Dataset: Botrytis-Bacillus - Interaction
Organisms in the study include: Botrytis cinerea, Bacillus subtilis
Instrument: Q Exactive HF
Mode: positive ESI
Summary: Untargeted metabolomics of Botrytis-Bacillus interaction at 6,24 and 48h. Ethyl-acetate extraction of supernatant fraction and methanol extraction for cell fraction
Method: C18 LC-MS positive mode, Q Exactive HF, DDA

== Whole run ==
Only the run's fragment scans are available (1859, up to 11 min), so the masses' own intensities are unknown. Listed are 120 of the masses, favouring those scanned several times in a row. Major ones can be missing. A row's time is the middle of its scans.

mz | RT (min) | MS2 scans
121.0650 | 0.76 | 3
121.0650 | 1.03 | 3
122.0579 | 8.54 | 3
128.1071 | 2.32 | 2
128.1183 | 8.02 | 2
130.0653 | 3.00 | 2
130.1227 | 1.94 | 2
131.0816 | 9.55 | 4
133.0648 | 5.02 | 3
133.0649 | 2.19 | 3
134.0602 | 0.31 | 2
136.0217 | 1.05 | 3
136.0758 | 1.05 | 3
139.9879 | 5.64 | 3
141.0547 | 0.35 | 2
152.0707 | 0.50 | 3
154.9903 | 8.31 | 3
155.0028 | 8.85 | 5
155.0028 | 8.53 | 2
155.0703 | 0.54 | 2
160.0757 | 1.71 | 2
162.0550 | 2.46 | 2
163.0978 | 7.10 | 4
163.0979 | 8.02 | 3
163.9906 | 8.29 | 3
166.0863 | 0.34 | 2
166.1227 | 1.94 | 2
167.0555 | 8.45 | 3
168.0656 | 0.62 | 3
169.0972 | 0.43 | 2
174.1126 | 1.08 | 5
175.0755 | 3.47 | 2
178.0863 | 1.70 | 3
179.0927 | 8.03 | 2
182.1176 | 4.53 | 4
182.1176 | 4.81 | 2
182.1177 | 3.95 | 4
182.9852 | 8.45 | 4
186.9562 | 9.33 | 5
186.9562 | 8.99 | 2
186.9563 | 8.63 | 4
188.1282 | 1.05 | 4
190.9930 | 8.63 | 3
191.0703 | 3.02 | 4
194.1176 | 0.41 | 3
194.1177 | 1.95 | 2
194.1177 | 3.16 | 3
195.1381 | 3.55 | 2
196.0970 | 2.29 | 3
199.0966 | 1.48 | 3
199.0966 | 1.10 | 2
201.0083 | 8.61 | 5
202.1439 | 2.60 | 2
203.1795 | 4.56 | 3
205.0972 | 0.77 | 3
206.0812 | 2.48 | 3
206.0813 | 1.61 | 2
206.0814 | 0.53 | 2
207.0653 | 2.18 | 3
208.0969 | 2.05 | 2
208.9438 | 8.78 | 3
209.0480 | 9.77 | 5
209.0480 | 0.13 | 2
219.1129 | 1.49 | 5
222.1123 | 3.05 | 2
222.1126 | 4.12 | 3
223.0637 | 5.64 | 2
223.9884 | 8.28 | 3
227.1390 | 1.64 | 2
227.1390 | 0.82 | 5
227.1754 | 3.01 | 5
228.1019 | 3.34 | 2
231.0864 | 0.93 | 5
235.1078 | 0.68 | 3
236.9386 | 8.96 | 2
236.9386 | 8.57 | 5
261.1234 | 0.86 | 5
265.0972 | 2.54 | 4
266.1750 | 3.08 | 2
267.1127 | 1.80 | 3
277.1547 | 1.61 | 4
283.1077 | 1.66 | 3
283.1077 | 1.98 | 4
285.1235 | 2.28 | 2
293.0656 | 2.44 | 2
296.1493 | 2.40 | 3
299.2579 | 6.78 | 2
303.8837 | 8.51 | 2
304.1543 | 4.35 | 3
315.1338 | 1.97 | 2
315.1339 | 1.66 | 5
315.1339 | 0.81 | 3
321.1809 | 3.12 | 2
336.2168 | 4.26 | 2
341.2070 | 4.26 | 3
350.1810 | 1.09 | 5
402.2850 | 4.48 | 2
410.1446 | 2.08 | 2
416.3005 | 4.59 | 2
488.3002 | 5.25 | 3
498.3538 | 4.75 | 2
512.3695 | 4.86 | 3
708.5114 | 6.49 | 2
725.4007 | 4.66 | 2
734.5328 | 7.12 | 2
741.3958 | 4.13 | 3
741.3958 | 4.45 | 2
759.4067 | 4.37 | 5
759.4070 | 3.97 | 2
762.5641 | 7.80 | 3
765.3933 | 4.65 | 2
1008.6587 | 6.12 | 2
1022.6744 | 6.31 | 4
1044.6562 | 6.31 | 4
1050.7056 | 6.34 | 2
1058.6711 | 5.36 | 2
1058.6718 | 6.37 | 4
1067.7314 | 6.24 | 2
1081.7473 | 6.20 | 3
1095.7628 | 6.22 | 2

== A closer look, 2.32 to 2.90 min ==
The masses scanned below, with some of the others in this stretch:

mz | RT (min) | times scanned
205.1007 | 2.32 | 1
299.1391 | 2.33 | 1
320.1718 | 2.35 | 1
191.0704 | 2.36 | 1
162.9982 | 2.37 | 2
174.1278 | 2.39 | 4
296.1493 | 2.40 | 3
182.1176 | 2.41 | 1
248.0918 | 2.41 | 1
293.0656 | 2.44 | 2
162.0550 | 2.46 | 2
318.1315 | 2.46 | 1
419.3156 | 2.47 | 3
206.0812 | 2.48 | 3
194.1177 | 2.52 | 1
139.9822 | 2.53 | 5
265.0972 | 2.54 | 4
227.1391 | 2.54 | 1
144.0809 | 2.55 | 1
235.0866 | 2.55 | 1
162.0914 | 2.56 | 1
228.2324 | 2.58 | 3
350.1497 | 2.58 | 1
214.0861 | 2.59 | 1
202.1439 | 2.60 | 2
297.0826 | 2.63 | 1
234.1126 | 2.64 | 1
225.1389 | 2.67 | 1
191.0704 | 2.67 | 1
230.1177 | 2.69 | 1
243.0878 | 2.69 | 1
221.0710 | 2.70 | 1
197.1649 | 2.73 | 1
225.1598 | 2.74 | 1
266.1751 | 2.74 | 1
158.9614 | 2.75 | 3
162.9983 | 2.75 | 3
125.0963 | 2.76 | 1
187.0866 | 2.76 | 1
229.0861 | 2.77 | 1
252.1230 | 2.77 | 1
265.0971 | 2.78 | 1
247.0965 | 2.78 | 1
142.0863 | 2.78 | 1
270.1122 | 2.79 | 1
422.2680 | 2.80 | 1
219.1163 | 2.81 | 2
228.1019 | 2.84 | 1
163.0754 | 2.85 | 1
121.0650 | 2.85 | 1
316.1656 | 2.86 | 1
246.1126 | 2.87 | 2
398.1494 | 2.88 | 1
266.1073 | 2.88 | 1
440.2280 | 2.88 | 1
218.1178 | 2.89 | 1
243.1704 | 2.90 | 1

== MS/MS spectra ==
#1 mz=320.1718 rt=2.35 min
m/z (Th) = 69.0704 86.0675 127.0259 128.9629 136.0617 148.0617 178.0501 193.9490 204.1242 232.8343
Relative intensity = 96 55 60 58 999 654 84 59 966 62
Likely formula C15H21N5O3 ([M+H]+, ion C15H22N5O3+). Confidence 0.98.
Assigned peaks: m/z 69.0704 C5H9+ | m/z 136.0617 C5H6N5+ | m/z 148.0617 C6H6N5+ | m/z 178.0501 C9H8NO3+ | m/z 204.1242 C10H14N5+

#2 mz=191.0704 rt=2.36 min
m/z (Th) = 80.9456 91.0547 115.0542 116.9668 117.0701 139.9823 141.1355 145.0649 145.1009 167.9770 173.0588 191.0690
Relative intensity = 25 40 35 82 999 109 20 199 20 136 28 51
The ion is C11H11O3+. A better scan would help confirm this. Confidence 0.98.
Assigned peaks: m/z 117.0701 C9H9+ (C2H2O3 lost) | m/z 145.0649 C10H9O+ (CH2O2 lost) | m/z 191.0690 C11H11O3+ precursor

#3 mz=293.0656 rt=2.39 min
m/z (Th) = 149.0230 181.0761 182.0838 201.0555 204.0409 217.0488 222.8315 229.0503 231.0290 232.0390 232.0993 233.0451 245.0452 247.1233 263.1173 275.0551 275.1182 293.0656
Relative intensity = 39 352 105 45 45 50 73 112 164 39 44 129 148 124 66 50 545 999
The ion is C14H13O7+. A better scan would help confirm this.

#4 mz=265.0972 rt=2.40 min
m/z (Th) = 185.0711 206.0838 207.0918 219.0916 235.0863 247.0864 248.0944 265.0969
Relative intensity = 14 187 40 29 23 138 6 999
[M+H]+ of C16H12N2O2, probably Perlolyrine, OCc1ccc(-c2nccc3c2[nH]c2ccccc23)o1. Confidence 0.74.
Possible structures for C16H12N2O2 [M+H]+ (probability): Perlolyrine, OCc1ccc(-c2nccc3c2[nH]c2ccccc23)o1 0.74 | not listed 0.26
Assigned peaks: m/z 185.0711 C11H9N2O+ (C5H4O lost) | m/z 206.0838 C14H10N2+• | m/z 207.0918 C14H11N2+ (C2H2O2 lost) | m/z 219.0916 C15H11N2+ (CH2O2 lost) | m/z 235.0863 C15H11N2O+ (CH2O lost) | m/z 247.0864 C16H11N2O+ (H2O lost) | m/z 265.0969 C16H13N2O2+ precursor

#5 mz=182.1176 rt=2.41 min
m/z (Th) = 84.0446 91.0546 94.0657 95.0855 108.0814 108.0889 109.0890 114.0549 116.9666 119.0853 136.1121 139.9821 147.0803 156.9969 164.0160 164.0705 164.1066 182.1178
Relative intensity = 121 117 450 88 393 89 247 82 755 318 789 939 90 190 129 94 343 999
The ion is C10H16NO2+. Confidence 1.00.
Assigned peaks: m/z 84.0446 C4H6NO+ (C6H10O lost) | m/z 91.0546 C7H7+ (C3H9NO2 lost) | m/z 94.0657 C6H8N+ (C4H8O2 lost) | m/z 95.0855 C7H11+ (C3H5NO2 lost) | m/z 108.0814 C7H10N+ (C3H6O2 lost) | m/z 114.0549 C5H8NO2+ (C5H8 lost) | m/z 119.0853 C9H11+ (CH5NO2 lost) | m/z 136.1121 C9H14N+ (CH2O2 lost) | m/z 147.0803 C10H11O+ (H2O + NH3 lost) | m/z 164.1066 C10H14NO+ (H2O lost) | m/z 182.1178 C10H16NO2+ precursor

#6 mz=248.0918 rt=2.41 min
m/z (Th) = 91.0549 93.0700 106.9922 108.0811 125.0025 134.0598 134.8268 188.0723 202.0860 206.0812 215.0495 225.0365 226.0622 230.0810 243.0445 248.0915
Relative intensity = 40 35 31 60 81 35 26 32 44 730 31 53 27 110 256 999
Ion formula probably C13H14NO4+. Confidence 0.78.
Assigned peaks: m/z 91.0549 C7H7+ | m/z 93.0700 C7H9+ | m/z 108.0811 C7H10N+ | m/z 134.0598 C8H8NO+ | m/z 202.0860 C12H12NO2+ (CH2O2 lost) | m/z 206.0812 C11H12NO3+ (C2H2O lost) | m/z 230.0810 C13H12NO3+ (H2O lost) | m/z 248.0915 C13H14NO4+ precursor

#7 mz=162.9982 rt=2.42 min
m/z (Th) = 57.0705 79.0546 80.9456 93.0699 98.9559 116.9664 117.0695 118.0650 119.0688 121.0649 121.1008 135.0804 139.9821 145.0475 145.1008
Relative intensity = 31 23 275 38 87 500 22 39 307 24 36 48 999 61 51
Reads as inorganic or metal-containing ion. Confidence 0.80.

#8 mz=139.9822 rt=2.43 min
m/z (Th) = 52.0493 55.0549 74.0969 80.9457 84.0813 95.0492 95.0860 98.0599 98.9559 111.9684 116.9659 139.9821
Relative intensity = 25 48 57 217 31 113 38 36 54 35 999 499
Reads as inorganic or metal-containing ion. Confidence 0.80.

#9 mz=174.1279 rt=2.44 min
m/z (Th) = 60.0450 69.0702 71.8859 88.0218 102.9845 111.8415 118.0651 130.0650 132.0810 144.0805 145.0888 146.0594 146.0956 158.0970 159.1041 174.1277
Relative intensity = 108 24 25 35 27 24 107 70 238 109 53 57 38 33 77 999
[M+H]+ of C12H15N, probably 2,2,4-Trimethyl-1,2-dihydroquinoline, CC1=CC(C)(C)Nc2ccccc21. Confidence 0.81. Likely class: Quinolines and derivatives.
Possible structures for C12H15N [M+H]+ (probability): 2,2,4-Trimethyl-1,2-dihydroquinoline, CC1=CC(C)(C)Nc2ccccc21 0.81 | not listed 0.19
Assigned peaks: m/z 69.0702 C5H9+ | m/z 118.0651 C8H8N+ (C4H8 lost) | m/z 130.0650 C9H8N+ (C3H8 lost) | m/z 132.0810 C9H10N+ (C3H6 lost) | m/z 144.0805 C10H10N+ (C2H6 lost) | m/z 145.0888 C10H11N+• | m/z 158.0970 C11H12N+ (CH4 lost) | m/z 159.1041 C11H13N+• | m/z 174.1277 C12H16N+ precursor

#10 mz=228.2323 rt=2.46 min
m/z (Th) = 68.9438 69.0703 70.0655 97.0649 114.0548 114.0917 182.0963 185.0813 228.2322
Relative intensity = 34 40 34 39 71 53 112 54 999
The ion is C14H30NO+. A better scan would help confirm this.

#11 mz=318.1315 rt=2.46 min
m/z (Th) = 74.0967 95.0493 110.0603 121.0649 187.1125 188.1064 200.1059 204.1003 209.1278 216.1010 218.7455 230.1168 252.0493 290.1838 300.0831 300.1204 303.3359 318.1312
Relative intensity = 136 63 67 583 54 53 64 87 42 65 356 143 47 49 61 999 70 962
The ion is C15H21NNaO5+. Another ion of the same compound would help confirm this. Confidence 0.97.
Assigned peaks: m/z 74.0967 C4H12N+ | m/z 95.0493 C6H7O+ | m/z 110.0603 C6H8NO+ | m/z 121.0649 C8H9O+ | m/z 187.1125 C13H15O+ | m/z 188.1064 C12H14NO+ | m/z 200.1059 C11H15NNaO+ | m/z 204.1003 C10H15NNaO2+ | m/z 300.1204 C15H19NNaO4+ (H2O lost) | m/z 318.1312 C15H21NNaO5+ precursor

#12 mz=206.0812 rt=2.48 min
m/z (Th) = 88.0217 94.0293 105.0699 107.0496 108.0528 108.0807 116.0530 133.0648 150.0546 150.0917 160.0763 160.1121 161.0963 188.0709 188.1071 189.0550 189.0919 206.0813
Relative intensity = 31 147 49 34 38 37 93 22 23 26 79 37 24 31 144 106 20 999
Ion formula probably C11H12NO3+. Confidence 0.66.
Assigned peaks: m/z 94.0293 C5H4NO+ | m/z 105.0699 C8H9+ | m/z 107.0496 C7H7O+ (C4H5NO2 lost) | m/z 108.0807 C7H10N+ (C4H2O3 lost) | m/z 133.0648 C9H9O+ (C2H3NO2 lost) | m/z 150.0546 C8H8NO2+ (C3H4O lost) | m/z 150.0917 C9H12NO+ (C2O2 lost) | m/z 160.0763 C10H10NO+ (CH2O2 lost) | m/z 188.0709 C11H10NO2+ (H2O lost) | m/z 189.0550 C11H9O3+ (NH3 lost) | m/z 206.0813 C11H12NO3+ precursor

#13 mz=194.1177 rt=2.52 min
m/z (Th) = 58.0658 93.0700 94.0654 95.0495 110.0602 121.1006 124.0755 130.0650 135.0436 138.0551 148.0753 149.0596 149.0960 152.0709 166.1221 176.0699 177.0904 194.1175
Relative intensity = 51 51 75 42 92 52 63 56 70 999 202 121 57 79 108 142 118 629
Likely formula C11H15NO2 ([M+H]+, ion C11H16NO2+). Confidence 0.73.
Possible structures for C11H15NO2 [M+H]+ (probability): Butyl 4-aminobenzoate, CCCCOC(=O)c1ccc(N)cc1 0.06 | Tert-butyl 3-aminobenzoate, CC(C)(C)OC(=O)c1cccc(N)c1 0.04 | not listed 0.90
Assigned peaks: m/z 58.0658 C3H8N+ | m/z 93.0700 C7H9+ | m/z 94.0654 C6H8N+ | m/z 95.0495 C6H7O+ (C5H9NO lost) | m/z 110.0602 C6H8NO+ (C5H8O lost) | m/z 121.1006 C9H13+ (C2H3NO2 lost) | m/z 124.0755 C7H10NO+ (C4H6O lost) | m/z 130.0650 C9H8N+ | m/z 135.0436 C8H7O2+ (C3H9N lost) | m/z 138.0551 C7H8NO2+ (C4H8 lost) | m/z 148.0753 C9H10NO+ (C2H6O lost) | m/z 149.0596 C9H9O2+ (C2H7N lost) | m/z 149.0960 C10H13O+ (CH3NO lost) | m/z 152.0709 C8H10NO2+ (C3H6 lost) | m/z 166.1221 C10H16NO+ (CO lost) | m/z 177.0904 C11H13O2+ (NH3 lost) | m/z 194.1175 C11H16NO2+ precursor

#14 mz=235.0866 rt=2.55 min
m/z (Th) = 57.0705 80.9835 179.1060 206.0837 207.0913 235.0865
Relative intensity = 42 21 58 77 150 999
The ion is C15H11N2O+. Confidence 1.00.
Assigned peaks: m/z 206.0837 C14H10N2+• | m/z 207.0913 C14H11N2+ (CO lost) | m/z 235.0865 C15H11N2O+ precursor

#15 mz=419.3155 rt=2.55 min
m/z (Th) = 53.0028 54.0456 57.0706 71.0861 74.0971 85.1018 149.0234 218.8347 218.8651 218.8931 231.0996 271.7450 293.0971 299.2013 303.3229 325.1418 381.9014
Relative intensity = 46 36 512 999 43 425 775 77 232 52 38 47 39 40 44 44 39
Likely formula C26H42O4 ([M+H]+, ion C26H43O4+). Confidence 0.95. Likely class: Benzene and substituted derivatives.
Assigned peaks: m/z 53.0028 C3HO+ | m/z 57.0706 C4H9+ | m/z 71.0861 C5H11+ | m/z 85.1018 C6H13+ | m/z 149.0234 C8H5O3+

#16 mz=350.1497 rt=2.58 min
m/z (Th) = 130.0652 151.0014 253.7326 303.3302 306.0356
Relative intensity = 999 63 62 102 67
Likely formula C20H19N3O3 ([M+H]+, ion C20H20N3O3+). Confidence 0.78.
Assigned peaks: m/z 130.0652 C9H8N+

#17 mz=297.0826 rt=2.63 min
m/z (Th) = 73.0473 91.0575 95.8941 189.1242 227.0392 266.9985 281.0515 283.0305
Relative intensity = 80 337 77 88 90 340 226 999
Likely iron adduct ion: FeC10H25O4S+. Confidence 0.68.

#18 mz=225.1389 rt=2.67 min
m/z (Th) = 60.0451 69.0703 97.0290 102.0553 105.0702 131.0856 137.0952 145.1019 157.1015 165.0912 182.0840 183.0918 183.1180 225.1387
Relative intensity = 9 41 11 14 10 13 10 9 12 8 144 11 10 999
Likely formula C15H16N2 ([M+H]+, ion C15H17N2+). Confidence 0.92.
Possible structures for C15H16N2 [M+H]+ (probability): 1-butyl-9H-pyrido[3,4-b]indole, CCCCc1nccc2c1[nH]c1ccccc12 0.21 | 1-(2-methylpropyl)-9H-pyrido[3,4-b]indole, CC(C)Cc1nccc2c1[nH]c1ccccc12 0.18 | Marinoquinoline B, CC(C)Cc1nc2ccccc2c2cc[nH]c12 0.06 | not listed 0.55
Assigned peaks: m/z 69.0703 C5H9+ | m/z 105.0702 C8H9+ | m/z 131.0856 C10H11+ (C5H6N2 lost) | m/z 145.1019 C11H13+ (C4H4N2 lost) | m/z 157.1015 C12H13+ (C3H4N2 lost) | m/z 182.0840 C12H10N2+• | m/z 183.0918 C12H11N2+ (C3H6 lost) | m/z 183.1180 C14H15+ (CH2N2 lost) | m/z 225.1387 C15H17N2+ precursor

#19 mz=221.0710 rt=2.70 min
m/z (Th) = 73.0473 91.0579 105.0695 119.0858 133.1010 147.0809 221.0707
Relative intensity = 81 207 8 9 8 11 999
Ion formula probably C14H9N2O+.

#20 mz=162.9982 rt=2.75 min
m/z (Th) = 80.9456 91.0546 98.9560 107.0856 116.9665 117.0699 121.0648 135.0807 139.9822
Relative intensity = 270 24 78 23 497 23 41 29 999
Reads as inorganic or metal-containing ion. Confidence 0.80.

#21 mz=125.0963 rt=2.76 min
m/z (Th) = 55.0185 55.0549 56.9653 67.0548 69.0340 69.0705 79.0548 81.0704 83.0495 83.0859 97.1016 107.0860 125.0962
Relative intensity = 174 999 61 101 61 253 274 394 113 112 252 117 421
Likely formula C8H12O ([M+H]+, ion C8H13O+). Confidence 0.78.
Assigned peaks: m/z 55.0185 C3H3O+ (C5H10 lost) | m/z 55.0549 C4H7+ (C4H6O lost) | m/z 67.0548 C5H7+ (C3H6O lost) | m/z 69.0340 C4H5O+ (C4H8 lost) | m/z 69.0705 C5H9+ (C3H4O lost) | m/z 79.0548 C6H7+ (C2H6O lost) | m/z 81.0704 C6H9+ (C2H4O lost) | m/z 83.0495 C5H7O+ (C3H6 lost) | m/z 83.0859 C6H11+ (C2H2O lost) | m/z 97.1016 C7H13+ (CO lost) | m/z 107.0860 C8H11+ (H2O lost) | m/z 125.0962 C8H13O+ precursor

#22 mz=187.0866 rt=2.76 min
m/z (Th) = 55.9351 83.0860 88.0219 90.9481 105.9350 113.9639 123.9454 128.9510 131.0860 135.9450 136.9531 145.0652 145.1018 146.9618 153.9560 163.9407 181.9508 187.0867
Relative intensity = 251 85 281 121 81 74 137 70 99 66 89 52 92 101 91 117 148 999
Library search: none. No formula scored well. Fragments with one fitting formula: 131.0860 C10H11+.

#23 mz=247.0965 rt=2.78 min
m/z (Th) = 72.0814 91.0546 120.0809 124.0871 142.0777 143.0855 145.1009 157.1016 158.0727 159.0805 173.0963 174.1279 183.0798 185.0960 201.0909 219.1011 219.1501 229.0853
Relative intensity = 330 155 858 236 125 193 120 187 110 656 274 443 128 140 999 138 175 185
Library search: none. No formula scored well. Precursor loses H2O to 229.0853, CO to 219.1011, CH2O2 to 201.0909, C2H2O3 to 173.0963. Fragments with one fitting formula: 157.1016 C12H13+, 143.0855 C11H11+, 124.0871 C6H10N3+, 91.0546 C7H7+, 72.0814 C4H10N+. Commonly read as 91.0546 (benzyl or tropylium), though other structures fit.

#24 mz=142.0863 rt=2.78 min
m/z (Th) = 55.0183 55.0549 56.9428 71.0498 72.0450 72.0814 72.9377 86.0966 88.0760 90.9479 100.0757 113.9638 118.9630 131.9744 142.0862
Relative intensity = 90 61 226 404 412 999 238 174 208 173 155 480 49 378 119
The ion is C7H12NO2+. May be an in-source fragment. Confidence 0.96.
Assigned peaks: m/z 55.0183 C3H3O+ (C4H9NO lost) | m/z 55.0549 C4H7+ (C3H5NO2 lost) | m/z 71.0498 C4H7O+ (C3H5NO lost) | m/z 72.0450 C3H6NO+ (C4H6O lost) | m/z 72.0814 C4H10N+ (C3H2O2 lost) | m/z 86.0966 C5H12N+ (C2O2 lost) | m/z 88.0760 C4H10NO+ (C3H2O lost) | m/z 100.0757 C5H10NO+ (C2H2O lost) | m/z 142.0862 C7H12NO2+ precursor

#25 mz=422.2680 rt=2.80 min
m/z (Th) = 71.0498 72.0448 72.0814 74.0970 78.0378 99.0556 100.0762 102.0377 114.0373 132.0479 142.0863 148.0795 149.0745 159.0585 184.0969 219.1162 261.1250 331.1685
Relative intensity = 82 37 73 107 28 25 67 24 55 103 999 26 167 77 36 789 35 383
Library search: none. Ranked ion formulas (unconfirmed): C19H40N3O5S+, score 0.31. Fragments with one fitting formula: 142.0863 C7H12NO2+, 100.0762 C5H10NO+, 74.0970 C4H12N+, 72.0814 C4H10N+, 71.0498 C4H7O+.

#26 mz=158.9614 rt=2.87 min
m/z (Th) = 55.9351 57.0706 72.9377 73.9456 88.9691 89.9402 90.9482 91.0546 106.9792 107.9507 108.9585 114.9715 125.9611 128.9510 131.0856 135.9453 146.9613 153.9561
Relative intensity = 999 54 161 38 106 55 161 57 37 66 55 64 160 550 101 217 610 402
Reads as salt cluster ion. Confidence 0.80.

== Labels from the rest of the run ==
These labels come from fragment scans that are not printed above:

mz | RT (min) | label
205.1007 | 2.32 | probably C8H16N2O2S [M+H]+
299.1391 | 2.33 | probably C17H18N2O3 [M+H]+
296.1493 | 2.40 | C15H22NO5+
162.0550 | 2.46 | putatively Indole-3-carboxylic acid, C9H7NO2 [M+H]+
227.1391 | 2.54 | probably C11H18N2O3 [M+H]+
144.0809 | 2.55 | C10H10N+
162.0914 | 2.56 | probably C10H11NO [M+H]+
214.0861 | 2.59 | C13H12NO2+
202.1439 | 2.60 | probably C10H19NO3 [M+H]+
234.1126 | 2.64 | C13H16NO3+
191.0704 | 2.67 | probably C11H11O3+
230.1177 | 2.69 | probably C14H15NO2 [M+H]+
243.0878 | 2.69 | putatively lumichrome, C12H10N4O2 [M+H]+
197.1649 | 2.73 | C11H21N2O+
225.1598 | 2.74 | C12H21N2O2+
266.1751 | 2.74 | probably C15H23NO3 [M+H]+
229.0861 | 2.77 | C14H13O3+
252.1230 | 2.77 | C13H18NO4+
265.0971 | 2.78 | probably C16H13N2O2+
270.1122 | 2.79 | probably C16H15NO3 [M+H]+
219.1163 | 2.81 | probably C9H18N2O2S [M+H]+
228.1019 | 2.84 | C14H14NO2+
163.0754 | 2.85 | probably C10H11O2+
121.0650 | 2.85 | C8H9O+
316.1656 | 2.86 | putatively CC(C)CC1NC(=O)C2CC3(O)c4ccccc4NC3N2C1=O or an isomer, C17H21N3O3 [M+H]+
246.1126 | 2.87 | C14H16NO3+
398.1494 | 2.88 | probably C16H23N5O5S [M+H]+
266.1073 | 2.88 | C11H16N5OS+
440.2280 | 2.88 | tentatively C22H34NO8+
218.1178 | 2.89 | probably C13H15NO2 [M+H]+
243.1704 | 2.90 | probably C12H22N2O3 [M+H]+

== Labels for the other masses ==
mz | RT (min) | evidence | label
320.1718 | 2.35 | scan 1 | probably C15H21N5O3 [M+H]+
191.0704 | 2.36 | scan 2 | probably C11H11O3+
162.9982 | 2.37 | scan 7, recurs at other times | probably an inorganic or metal-containing ion (perhaps background, or a peak's tail)
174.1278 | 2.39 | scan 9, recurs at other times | likely 2,2,4-Trimethyl-1,2-dihydroquinoline, C12H15N [M+H]+, usually a lab contaminant (perhaps background, or a peak's tail)
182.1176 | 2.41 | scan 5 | C10H16NO2+
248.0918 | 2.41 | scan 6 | tentatively C13H14NO4+
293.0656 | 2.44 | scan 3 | probably C14H13O7+
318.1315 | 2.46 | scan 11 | probably C15H21NNaO5+
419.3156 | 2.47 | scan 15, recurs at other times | probably C26H42O4 [M+H]+ (perhaps background, or a peak's tail)
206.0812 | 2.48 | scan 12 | tentatively C11H12NO3+
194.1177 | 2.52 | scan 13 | probably C11H15NO2 [M+H]+
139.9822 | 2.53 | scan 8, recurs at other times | probably an inorganic or metal-containing ion (perhaps background, or a peak's tail)
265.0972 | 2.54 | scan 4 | likely Perlolyrine, C16H12N2O2 [M+H]+
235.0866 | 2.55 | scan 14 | C15H11N2O+
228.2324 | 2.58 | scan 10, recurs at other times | probably C14H30NO+ (perhaps background, or a peak's tail)
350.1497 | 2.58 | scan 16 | probably C20H19N3O3 [M+H]+
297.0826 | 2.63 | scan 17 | probably an iron adduct ion
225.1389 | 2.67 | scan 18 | probably C15H16N2 [M+H]+
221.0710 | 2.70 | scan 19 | tentatively C14H9N2O+
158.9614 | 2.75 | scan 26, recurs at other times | probably a salt cluster ion (perhaps background, or a peak's tail)
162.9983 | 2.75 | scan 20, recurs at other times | probably an inorganic or metal-containing ion (perhaps background, or a peak's tail)
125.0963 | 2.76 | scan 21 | probably C8H12O [M+H]+
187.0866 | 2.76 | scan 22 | no label
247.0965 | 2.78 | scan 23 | no label
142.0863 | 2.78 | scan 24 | C7H12NO2+
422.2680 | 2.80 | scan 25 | no label